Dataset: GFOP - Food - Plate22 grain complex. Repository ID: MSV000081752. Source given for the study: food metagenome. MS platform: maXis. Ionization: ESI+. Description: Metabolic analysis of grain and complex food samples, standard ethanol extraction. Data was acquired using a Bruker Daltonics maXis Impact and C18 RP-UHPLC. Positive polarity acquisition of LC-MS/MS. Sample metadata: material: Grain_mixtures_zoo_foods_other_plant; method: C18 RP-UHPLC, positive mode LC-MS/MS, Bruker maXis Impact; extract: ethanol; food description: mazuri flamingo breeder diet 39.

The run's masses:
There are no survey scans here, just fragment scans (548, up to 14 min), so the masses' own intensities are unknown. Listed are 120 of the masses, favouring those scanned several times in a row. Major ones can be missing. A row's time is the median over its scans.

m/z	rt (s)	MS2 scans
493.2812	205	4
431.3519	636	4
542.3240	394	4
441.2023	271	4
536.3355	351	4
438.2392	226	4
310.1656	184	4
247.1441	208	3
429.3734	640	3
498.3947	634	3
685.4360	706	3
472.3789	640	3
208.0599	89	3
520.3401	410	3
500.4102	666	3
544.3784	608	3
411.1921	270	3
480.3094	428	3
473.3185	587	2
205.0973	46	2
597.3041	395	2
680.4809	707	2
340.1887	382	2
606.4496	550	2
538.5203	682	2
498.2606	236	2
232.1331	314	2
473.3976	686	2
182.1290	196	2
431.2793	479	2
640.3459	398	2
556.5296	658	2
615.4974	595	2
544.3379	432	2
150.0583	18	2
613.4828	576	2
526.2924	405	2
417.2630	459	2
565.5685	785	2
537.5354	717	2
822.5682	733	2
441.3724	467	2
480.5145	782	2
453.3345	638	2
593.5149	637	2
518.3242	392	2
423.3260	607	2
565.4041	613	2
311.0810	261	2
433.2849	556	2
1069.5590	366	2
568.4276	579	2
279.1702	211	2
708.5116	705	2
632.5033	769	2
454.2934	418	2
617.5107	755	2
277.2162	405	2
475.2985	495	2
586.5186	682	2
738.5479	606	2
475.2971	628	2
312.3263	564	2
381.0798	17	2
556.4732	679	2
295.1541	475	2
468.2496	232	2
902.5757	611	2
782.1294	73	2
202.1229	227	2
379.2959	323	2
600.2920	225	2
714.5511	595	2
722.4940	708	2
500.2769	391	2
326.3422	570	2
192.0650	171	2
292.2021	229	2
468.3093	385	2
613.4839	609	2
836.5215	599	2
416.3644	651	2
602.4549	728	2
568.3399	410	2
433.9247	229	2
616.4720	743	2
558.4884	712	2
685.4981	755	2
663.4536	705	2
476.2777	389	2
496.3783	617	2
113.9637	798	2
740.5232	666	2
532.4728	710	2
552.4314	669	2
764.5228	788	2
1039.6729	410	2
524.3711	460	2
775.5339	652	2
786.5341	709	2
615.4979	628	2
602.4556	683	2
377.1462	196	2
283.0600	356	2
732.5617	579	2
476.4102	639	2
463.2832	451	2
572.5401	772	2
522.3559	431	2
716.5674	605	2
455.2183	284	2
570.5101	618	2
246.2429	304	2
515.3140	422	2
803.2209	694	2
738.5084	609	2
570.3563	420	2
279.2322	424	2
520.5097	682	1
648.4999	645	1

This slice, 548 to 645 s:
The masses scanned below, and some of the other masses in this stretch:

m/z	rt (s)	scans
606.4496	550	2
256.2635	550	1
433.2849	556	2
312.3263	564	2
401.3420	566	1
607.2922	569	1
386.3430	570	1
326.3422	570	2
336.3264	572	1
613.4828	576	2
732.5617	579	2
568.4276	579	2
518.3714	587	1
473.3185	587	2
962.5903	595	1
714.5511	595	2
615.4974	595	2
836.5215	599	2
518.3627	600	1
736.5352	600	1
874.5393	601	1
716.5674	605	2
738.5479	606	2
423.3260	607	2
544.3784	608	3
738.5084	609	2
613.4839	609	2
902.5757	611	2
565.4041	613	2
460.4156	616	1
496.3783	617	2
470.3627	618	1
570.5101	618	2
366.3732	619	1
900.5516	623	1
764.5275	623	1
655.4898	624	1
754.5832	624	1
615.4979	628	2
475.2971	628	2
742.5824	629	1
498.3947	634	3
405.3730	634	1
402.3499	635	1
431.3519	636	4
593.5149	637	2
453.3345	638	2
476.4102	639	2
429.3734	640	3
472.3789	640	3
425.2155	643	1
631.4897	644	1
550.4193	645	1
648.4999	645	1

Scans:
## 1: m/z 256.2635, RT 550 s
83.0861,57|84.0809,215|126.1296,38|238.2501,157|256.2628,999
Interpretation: Likely formula C16H33NO ([M+H]+, ion C16H34NO+).
Peak assignments: 83.0861: C6H11+; 84.0809: C5H10N+; 256.2628: C16H34NO+ precursor

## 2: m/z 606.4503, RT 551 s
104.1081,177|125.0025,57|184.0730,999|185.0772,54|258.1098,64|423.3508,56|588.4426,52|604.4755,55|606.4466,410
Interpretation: lysophosphatidylcholine; LPC 24:1; C32H64NO7P; [M+H]+.
Peak assignments: 184.0730: C5H15NO4P+; 258.1098: C8H21NO6P+; 606.4466: C32H65NO7P+ precursor

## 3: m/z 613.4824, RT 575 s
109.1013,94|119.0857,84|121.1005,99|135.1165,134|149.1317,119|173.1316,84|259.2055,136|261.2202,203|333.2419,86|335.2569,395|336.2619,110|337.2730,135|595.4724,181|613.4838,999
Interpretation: Likely formula C39H64O5 ([M+H]+, ion C39H65O5+).
Peak assignments: 109.1013: C8H13+; 119.0857: C9H11+; 121.1005: C9H13+; 135.1165: C10H15+; 149.1317: C11H17+; 173.1316: C13H17+; 259.2055: C18H27O+; 261.2202: C18H29O+; 333.2419: C21H33O3+; 335.2569: C21H35O3+; 337.2730: C21H37O3+; 595.4724: C39H63O4+; 613.4838: C39H65O5+ precursor

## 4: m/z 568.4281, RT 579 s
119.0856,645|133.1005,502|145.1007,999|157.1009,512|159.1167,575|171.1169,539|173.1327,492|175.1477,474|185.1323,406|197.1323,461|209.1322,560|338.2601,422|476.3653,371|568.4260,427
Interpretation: Low-mass fragments fit 173.1327 C13H17+, 171.1169 C13H15+, 159.1167 C12H15+, 157.1009 C12H13+, 145.1007 C11H13+, 133.1005 C10H13+, 119.0856 C9H11+. Formula candidates: C36H59NO2P+ 0.14. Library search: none.

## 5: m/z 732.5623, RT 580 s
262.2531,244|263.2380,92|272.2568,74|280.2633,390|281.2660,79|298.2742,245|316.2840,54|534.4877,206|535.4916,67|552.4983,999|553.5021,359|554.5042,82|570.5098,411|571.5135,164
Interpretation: Likely formula C40H77NO10 ([M+H]+, ion C40H78NO10+).
Peak assignments: 262.2531: C18H32N+; 263.2380: C18H31O+; 280.2633: C18H34NO+; 298.2742: C18H36NO2+; 316.2840: C18H38NO3+; 534.4877: C34H64NO3+; 552.4983: C34H66NO4+; 570.5098: C34H68NO5+

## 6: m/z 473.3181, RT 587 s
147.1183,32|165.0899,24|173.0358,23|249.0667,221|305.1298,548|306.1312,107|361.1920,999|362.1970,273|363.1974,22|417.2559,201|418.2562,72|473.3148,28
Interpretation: Likely formula C29H45O3P ([M+H]+, ion C29H46O3P+).
Peak assignments: 249.0667: C13H14O3P+; 305.1298: C17H22O3P+; 361.1920: C21H30O3P+; 417.2559: C25H38O3P+; 473.3148: C29H46O3P+ precursor
Possible structures for C29H45O3P [M+H]+ (probability): CC(C)(C)c1ccc(OP(C)(=O)Oc2ccc(C(C)(C)C)cc2C(C)(C)C)c(C(C)(C)C)c1, p=0.25; bis(2,4-ditert-butylphenyl) methyl phosphite, COP(Oc1ccc(C(C)(C)C)cc1C(C)(C)C)Oc1ccc(C(C)(C)C)cc1C(C)(C)C, p=0.14; Cc1cc(C(C)(C)C)c(OP(O)Oc2ccc(C(C)(C)C)cc2C(C)(C)C)c(C(C)(C)C)c1, p=0.11; other, p=0.50

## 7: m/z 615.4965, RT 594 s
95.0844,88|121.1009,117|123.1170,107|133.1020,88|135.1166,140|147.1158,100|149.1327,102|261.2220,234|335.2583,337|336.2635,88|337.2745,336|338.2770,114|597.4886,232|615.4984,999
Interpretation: Best ion formula, uncertain: C39H67O5+.
Peak assignments: 121.1009: C9H13+; 123.1170: C9H15+; 133.1020: C10H13+; 135.1166: C10H15+; 147.1158: C11H15+; 149.1327: C11H17+; 261.2220: C18H29O+; 335.2583: C21H35O3+; 337.2745: C21H37O3+; 597.4886: C39H65O4+; 615.4984: C39H67O5+ precursor

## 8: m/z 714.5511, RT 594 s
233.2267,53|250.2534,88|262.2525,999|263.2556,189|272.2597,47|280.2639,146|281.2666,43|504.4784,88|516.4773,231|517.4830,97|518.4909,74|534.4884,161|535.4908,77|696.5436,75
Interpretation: Tentatively the lipid HexCer 34:2;O3 (C40H75NO9, [M+H]+).
Peak assignments: 233.2267: C17H29+; 250.2534: C17H32N+; 262.2525: C18H32N+; 280.2639: C18H34NO+; 504.4784: C33H62NO2+; 516.4773: C34H62NO2+; 518.4909: C34H64NO2+; 534.4884: C34H64NO3+; 696.5436: C40H74NO8+

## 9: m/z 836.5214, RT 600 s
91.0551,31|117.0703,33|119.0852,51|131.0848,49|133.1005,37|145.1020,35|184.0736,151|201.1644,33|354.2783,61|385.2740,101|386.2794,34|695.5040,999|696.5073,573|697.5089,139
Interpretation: Ion formula C49H75NO8P+; adduct and structure open. Likely class: Glycerophospholipids.
Peak assignments: 119.0852: C9H11+; 131.0848: C10H11+; 184.0736: C5H15NO4P+; 385.2740: C25H37O3+; 695.5040: C47H67O4+

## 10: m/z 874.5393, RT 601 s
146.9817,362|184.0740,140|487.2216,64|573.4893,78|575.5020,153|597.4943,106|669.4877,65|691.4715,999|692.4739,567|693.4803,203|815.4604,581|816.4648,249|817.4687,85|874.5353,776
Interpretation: [M+Na]+ of PC 42:11, C50H78NO8P.
Peak assignments: 146.9817: C2H5NaO4P+; 487.2216: C25H37NaO6P+; 573.4893: C37H65O4+; 815.4604: C47H69NaO8P+; 874.5353: C50H78NNaO8P+ precursor

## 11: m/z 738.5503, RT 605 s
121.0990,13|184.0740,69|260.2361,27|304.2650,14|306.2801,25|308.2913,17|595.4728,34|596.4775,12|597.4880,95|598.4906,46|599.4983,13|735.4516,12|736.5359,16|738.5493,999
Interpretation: Formula candidates: C40H77NNaO9+ 0.12. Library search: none.

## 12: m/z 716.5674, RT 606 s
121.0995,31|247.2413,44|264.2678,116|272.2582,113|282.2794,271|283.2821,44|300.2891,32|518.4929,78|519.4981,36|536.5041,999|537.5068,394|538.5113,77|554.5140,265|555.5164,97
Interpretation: Likely formula C40H77NO9 ([M+H]+, ion C40H78NO9+).
Peak assignments: 247.2413: C18H31+; 264.2678: C18H34N+; 272.2582: C16H34NO2+; 282.2794: C18H36NO+; 518.4929: C34H64NO2+; 536.5041: C34H66NO3+; 554.5140: C34H68NO4+

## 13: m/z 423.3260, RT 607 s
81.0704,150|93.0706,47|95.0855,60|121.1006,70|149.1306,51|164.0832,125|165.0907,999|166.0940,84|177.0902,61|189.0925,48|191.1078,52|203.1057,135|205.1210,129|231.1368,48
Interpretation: Best ion formula, uncertain: C29H43O2+.
Peak assignments: 81.0704: C6H9+; 93.0706: C7H9+; 95.0855: C7H11+; 121.1006: C9H13+; 164.0832: C10H12O2+•; 165.0907: C10H13O2+; 177.0902: C11H13O2+; 203.1057: C13H15O2+
Possible structures (probability): Vatiquinone, CC(C)=CCCC(C)=CCCC(C)=CCCC(C)(O)CCC1=C(C)C(=O)C(C)=C(C)C1=O as [M+H-H2O]+, p=0.07; CC(C=CC1C(C)CCCC1(C)C)=CC=CC1(C)CCc2c(C)c(O)c(C)c(C)c2O1 as [M+H]+, p=0.06; CC(C)=CCCC(C)=CCCC(C)=CC=CC1(C)CCc2c(C)c(O)c(C)c(C)c2O1 as [M+H]+ (in silico), p=0.04; other, p=0.83

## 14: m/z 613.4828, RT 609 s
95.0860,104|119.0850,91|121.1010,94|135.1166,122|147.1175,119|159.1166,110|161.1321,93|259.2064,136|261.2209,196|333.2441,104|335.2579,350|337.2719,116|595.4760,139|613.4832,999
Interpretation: Likely formula C39H64O5 ([M+H]+, ion C39H65O5+).
Peak assignments: 95.0860: C7H11+; 119.0850: C9H11+; 121.1010: C9H13+; 135.1166: C10H15+; 147.1175: C11H15+; 159.1166: C12H15+; 161.1321: C12H17+; 259.2064: C18H27O+; 261.2209: C18H29O+; 335.2579: C21H35O3+; 613.4832: C39H65O5+ precursor

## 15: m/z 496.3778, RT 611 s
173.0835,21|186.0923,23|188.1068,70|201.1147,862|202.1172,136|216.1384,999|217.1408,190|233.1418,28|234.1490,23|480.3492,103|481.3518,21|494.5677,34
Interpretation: Likely formula C32H49NO3 ([M+H]+, ion C32H50NO3+).
Peak assignments: 188.1068: C12H14NO+; 201.1147: C13H15NO+•; 216.1384: C14H18NO+; 480.3492: C31H46NO3+

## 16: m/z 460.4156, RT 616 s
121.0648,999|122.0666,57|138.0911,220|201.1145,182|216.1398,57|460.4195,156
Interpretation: Likely N-Docosanoyltyramine, CCCCCCCCCCCCCCCCCCCCCC(=O)NCCc1ccc(O)cc1 or a close isomer (C30H53NO2, [M+H]+).
Peak assignments: 121.0648: C8H9O+; 138.0911: C8H12NO+; 460.4195: C30H54NO2+ precursor
Possible structures for C30H53NO2 [M+H]+ (probability): N-Docosanoyltyramine, CCCCCCCCCCCCCCCCCCCCCC(=O)NCCc1ccc(O)cc1, p=0.49; other, p=0.51

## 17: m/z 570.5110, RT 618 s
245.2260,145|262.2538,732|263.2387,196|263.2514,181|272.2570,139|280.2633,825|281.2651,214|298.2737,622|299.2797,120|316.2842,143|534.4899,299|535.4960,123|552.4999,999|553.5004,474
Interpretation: Likely formula C34H67NO5 ([M+H]+, ion C34H68NO5+).
Peak assignments: 245.2260: C18H29+; 262.2538: C18H32N+; 280.2633: C18H34NO+; 298.2737: C18H36NO2+; 316.2842: C18H38NO3+; 534.4899: C34H64NO3+; 552.4999: C34H66NO4+

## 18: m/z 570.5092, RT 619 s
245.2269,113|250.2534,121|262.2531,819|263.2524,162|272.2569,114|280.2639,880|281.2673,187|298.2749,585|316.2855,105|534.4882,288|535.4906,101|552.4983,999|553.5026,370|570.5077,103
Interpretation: Likely formula C34H67NO5 ([M+H]+, ion C34H68NO5+).
Peak assignments: 245.2269: C18H29+; 250.2534: C17H32N+; 262.2531: C18H32N+; 280.2639: C18H34NO+; 298.2749: C18H36NO2+; 316.2855: C18H38NO3+; 534.4882: C34H64NO3+; 552.4983: C34H66NO4+; 570.5077: C34H68NO5+ precursor

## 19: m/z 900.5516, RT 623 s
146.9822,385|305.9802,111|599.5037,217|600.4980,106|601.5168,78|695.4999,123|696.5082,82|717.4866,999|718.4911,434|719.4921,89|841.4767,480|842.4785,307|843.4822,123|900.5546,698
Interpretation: Probably PC 44:12, C52H80NO8P, as [M+Na]+.
Peak assignments: 146.9822: C2H5NaO4P+; 599.5037: C39H67O4+; 841.4767: C49H71NaO8P+; 900.5546: C52H80NNaO8P+ precursor

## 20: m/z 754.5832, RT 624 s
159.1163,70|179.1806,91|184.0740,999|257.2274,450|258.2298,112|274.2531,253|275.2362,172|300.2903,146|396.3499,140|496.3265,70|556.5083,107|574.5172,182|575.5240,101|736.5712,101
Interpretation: Losses from the precursor: H2O to 736.5712, C6H12O6 to 574.5172. Low-mass fragments fit 159.1163 C12H15+. Formula: undetermined. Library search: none.

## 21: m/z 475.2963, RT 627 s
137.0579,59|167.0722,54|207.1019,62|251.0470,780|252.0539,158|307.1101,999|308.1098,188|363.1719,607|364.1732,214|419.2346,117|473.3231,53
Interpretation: Likely formula C28H43O4P ([M+H]+, ion C28H44O4P+).
Peak assignments: 251.0470: C12H12O4P+; 252.0539: C12H13O4P+•; 307.1101: C16H20O4P+; 363.1719: C20H28O4P+; 419.2346: C24H36O4P+

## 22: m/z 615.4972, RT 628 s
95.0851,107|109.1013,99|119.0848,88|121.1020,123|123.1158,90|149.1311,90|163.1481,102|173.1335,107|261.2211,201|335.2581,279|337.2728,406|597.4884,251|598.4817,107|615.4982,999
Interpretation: Best ion formula, uncertain: C39H67O5+.
Peak assignments: 95.0851: C7H11+; 109.1013: C8H13+; 119.0848: C9H11+; 121.1020: C9H13+; 163.1481: C12H19+; 261.2211: C18H29O+; 335.2581: C21H35O3+; 337.2728: C21H37O3+; 597.4884: C39H65O4+; 615.4982: C39H67O5+ precursor

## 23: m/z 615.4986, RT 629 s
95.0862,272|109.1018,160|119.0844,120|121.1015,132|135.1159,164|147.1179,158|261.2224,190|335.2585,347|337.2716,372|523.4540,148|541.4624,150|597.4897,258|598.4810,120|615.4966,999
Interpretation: Ion formula C39H67O5+; adduct and structure open. A better scan would help confirm this.
Peak assignments: 95.0862: C7H11+; 109.1018: C8H13+; 121.1015: C9H13+; 135.1159: C10H15+; 261.2224: C18H29O+; 335.2585: C21H35O3+; 541.4624: C36H61O3+; 597.4897: C39H65O4+; 615.4966: C39H67O5+ precursor

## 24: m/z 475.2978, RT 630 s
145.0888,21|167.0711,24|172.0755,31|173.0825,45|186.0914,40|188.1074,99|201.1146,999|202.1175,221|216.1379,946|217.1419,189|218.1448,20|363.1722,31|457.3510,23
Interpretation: Ion formula C28H44O4P+; adduct and structure open. A better scan would help confirm this. Some main peaks are unassigned, so the spectrum may be mixed.

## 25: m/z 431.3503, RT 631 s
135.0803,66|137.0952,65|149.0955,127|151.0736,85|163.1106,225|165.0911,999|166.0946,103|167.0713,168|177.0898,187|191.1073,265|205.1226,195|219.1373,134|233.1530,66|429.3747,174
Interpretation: Best ion formula, uncertain: C28H47O3+. A better scan would help confirm this.
Peak assignments: 135.0803: C9H11O+; 137.0952: C9H13O+; 149.0955: C10H13O+; 165.0911: C10H13O2+; 191.1073: C12H15O2+; 205.1226: C13H17O2+; 219.1373: C14H19O2+; 233.1530: C15H21O2+
Possible structures for C28H46O3 [M+H]+ (probability): CC1=C(C)C2=C(CCC(C)(CCCC(C)CCCC(C)CCCC(C)C)O2)C(=O)C1=O, p=0.07; CC(=CCC1=C(O)C(C)=C(C)C(=O)C1=O)CCCC(C)CCCC(C)CCCC(C)C, p=0.04; Cc1c(O)cc2c(c1C)OC(C)(CCCC(C)CCCC(C)CCCC(C)C)CC2=O, p=0.03; other, p=0.86

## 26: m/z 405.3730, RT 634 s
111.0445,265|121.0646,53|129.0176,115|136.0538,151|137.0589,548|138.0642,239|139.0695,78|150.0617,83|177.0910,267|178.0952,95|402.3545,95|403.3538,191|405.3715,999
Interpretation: Best ion formula, uncertain: C27H49O2+. A better scan would help confirm this.

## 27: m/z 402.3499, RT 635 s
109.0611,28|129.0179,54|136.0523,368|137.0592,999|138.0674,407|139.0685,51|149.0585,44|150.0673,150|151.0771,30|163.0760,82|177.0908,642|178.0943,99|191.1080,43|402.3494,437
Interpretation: Formula candidates: C23H49NO2P+ 0.16. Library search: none.

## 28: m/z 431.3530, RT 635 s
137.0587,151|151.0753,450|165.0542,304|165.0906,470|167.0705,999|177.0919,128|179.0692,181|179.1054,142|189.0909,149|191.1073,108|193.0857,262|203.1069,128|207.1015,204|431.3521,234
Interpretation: Likely formula C28H46O3 ([M+H]+, ion C28H47O3+).
Peak assignments: 137.0587: C8H9O2+; 151.0753: C9H11O2+; 165.0542: C9H9O3+; 165.0906: C10H13O2+; 167.0705: C9H11O3+; 177.0919: C11H13O2+; 189.0909: C12H13O2+; 191.1073: C12H15O2+; 193.0857: C11H13O3+; 203.1069: C13H15O2+; 207.1015: C12H15O3+; 431.3521: C28H47O3+ precursor
Possible structures for C28H46O3 [M+H]+ (probability): CC1=C(C)C2=C(CCC(C)(CCCC(C)CCCC(C)CCCC(C)C)O2)C(=O)C1=O, p=0.11; CC(=CCC1=C(O)C(C)=C(C)C(=O)C1=O)CCCC(C)CCCC(C)CCCC(C)C, p=0.06; Cc1c(O)cc2c(c1C)OC(C)(CCCC(C)CCCC(C)CCCC(C)C)CC2=O, p=0.05; Cc1c(O)cc2c(c1C=O)OC(C)(CCCC(C)CCCC(C)CCCC(C)C)CC2, p=0.03; other, p=0.75

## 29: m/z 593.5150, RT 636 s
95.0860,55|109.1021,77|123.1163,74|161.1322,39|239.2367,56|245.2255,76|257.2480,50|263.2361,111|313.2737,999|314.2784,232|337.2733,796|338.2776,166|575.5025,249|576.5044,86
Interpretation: Best ion formula, uncertain: C37H69O5+.
Peak assignments: 95.0860: C7H11+; 109.1021: C8H13+; 123.1163: C9H15+; 239.2367: C16H31O+; 245.2255: C18H29+; 257.2480: C16H33O2+; 263.2361: C18H31O+; 313.2737: C19H37O3+; 337.2733: C21H37O3+; 575.5025: C37H67O4+

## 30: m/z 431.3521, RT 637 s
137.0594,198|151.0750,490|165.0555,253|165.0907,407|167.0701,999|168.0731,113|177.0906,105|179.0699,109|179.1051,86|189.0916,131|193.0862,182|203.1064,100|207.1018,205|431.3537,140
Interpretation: Likely formula C28H46O3 ([M+H]+, ion C28H47O3+).
Peak assignments: 137.0594: C8H9O2+; 151.0750: C9H11O2+; 165.0555: C9H9O3+; 165.0907: C10H13O2+; 167.0701: C9H11O3+; 177.0906: C11H13O2+; 179.0699: C10H11O3+; 189.0916: C12H13O2+; 193.0862: C11H13O3+; 203.1064: C13H15O2+; 207.1018: C12H15O3+; 431.3537: C28H47O3+ precursor
Possible structures for C28H46O3 [M+H]+ (probability): CC1=C(C)C2=C(CCC(C)(CCCC(C)CCCC(C)CCCC(C)C)O2)C(=O)C1=O, p=0.11; CC(=CCC1=C(O)C(C)=C(C)C(=O)C1=O)CCCC(C)CCCC(C)CCCC(C)C, p=0.06; Cc1c(O)cc2c(c1C)OC(C)(CCCC(C)CCCC(C)CCCC(C)C)CC2=O, p=0.05; Cc1c(O)cc2c(c1C=O)OC(C)(CCCC(C)CCCC(C)CCCC(C)C)CC2, p=0.03; other, p=0.75

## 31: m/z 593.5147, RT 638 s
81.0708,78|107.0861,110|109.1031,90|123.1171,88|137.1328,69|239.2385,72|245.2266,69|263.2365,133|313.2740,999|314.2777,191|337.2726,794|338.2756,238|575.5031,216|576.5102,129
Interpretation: Best ion formula, uncertain: C37H69O5+.
Peak assignments: 81.0708: C6H9+; 107.0861: C8H11+; 123.1171: C9H15+; 137.1328: C10H17+; 245.2266: C18H29+; 263.2365: C18H31O+; 313.2740: C19H37O3+; 337.2726: C21H37O3+; 575.5031: C37H67O4+; 576.5102: C37H68O4+•

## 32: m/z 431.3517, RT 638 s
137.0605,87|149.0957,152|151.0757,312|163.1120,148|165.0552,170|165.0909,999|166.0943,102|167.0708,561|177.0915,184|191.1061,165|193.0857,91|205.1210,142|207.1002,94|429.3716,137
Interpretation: Best ion formula, uncertain: C28H47O3+. A better scan would help confirm this.
Peak assignments: 137.0605: C8H9O2+; 149.0957: C10H13O+; 151.0757: C9H11O2+; 163.1120: C11H15O+; 165.0552: C9H9O3+; 165.0909: C10H13O2+; 167.0708: C9H11O3+; 177.0915: C11H13O2+; 191.1061: C12H15O2+; 193.0857: C11H13O3+
Possible structures for C28H46O3 [M+H]+ (probability): CC1=C(C)C2=C(CCC(C)(CCCC(C)CCCC(C)CCCC(C)C)O2)C(=O)C1=O, p=0.07; CC(=CCC1=C(O)C(C)=C(C)C(=O)C1=O)CCCC(C)CCCC(C)CCCC(C)C, p=0.04; Cc1c(O)cc2c(c1C)OC(C)(CCCC(C)CCCC(C)CCCC(C)C)CC2=O, p=0.03; other, p=0.86

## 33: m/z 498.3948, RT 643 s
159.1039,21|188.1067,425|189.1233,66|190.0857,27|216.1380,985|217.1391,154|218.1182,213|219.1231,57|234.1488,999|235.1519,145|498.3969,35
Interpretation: Best ion formula, uncertain: C32H52NO3+.
Peak assignments: 188.1067: C12H14NO+; 216.1380: C14H18NO+; 218.1182: C13H16NO2+; 234.1488: C14H20NO2+; 498.3969: C32H52NO3+ precursor

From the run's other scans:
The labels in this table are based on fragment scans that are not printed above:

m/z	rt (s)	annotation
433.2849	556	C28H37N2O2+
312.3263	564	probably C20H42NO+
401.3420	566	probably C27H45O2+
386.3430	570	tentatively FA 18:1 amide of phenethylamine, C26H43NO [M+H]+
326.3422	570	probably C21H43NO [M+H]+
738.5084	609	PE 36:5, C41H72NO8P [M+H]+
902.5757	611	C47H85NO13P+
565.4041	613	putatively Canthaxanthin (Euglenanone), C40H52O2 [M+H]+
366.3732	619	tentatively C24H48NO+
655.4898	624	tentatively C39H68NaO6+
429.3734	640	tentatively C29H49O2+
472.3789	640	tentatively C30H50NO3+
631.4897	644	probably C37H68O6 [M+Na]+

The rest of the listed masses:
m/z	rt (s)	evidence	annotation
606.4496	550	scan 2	LPC 24:1, C32H64NO7P [M+H]+
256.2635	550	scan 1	probably C16H33NO [M+H]+
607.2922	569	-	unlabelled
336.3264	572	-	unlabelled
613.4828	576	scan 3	probably C39H64O5 [M+H]+
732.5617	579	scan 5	probably C40H77NO10 [M+H]+
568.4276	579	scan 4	unlabelled
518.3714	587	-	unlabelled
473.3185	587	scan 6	probably C29H45O3P [M+H]+
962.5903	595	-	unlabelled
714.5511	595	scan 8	tentatively HexCer 34:2;O3, C40H75NO9 [M+H]+
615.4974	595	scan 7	tentatively C39H67O5+
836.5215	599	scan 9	C49H75NO8P+
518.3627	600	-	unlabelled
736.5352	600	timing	probably [M+Na]+ of the molecule that gives 714.5511 (tentatively HexCer 34:2;O3)
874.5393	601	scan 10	PC 42:11, C50H78NO8P [M+Na]+
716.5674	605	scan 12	probably C40H77NO9 [M+H]+
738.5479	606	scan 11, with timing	probably [M+Na]+ of the molecule that gives 716.5674 (C40H77NO9)
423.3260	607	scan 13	tentatively C29H43O2+
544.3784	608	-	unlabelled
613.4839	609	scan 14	probably C39H64O5 [M+H]+
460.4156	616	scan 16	likely N-Docosanoyltyramine or an isomer, C30H53NO2 [M+H]+
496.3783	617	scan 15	probably C32H49NO3 [M+H]+
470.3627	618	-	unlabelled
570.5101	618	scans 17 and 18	probably C34H67NO5 [M+H]+
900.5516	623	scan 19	likely PC 44:12, C52H80NO8P [M+Na]+
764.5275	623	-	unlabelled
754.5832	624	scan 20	unlabelled
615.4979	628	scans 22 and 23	tentatively C39H67O5+
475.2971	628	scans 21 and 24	probably C28H43O4P [M+H]+
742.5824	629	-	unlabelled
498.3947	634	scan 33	tentatively C32H52NO3+
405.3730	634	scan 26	tentatively C27H49O2+
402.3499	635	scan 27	unlabelled
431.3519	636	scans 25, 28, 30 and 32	probably C28H46O3 [M+H]+
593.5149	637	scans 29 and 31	tentatively C37H69O5+
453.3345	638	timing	probably [M+Na]+ of the molecule that gives 431.3519 (C28H46O3)
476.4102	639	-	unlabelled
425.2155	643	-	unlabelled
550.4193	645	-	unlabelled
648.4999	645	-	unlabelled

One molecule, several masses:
- At 595 s, 2 masses probably come from one molecule, tentatively HexCer 34:2;O3 (C40H75NO9): 714.5511 [M+H]+ and 736.5352 [M+Na]+.
- At 605 s, 2 masses probably come from one molecule, C40H77NO9: 716.5674 [M+H]+ and 738.5479 [M+Na]+.
- At 636 s, 2 masses probably come from one molecule, C28H46O3: 431.3519 [M+H]+ and 453.3345 [M+Na]+.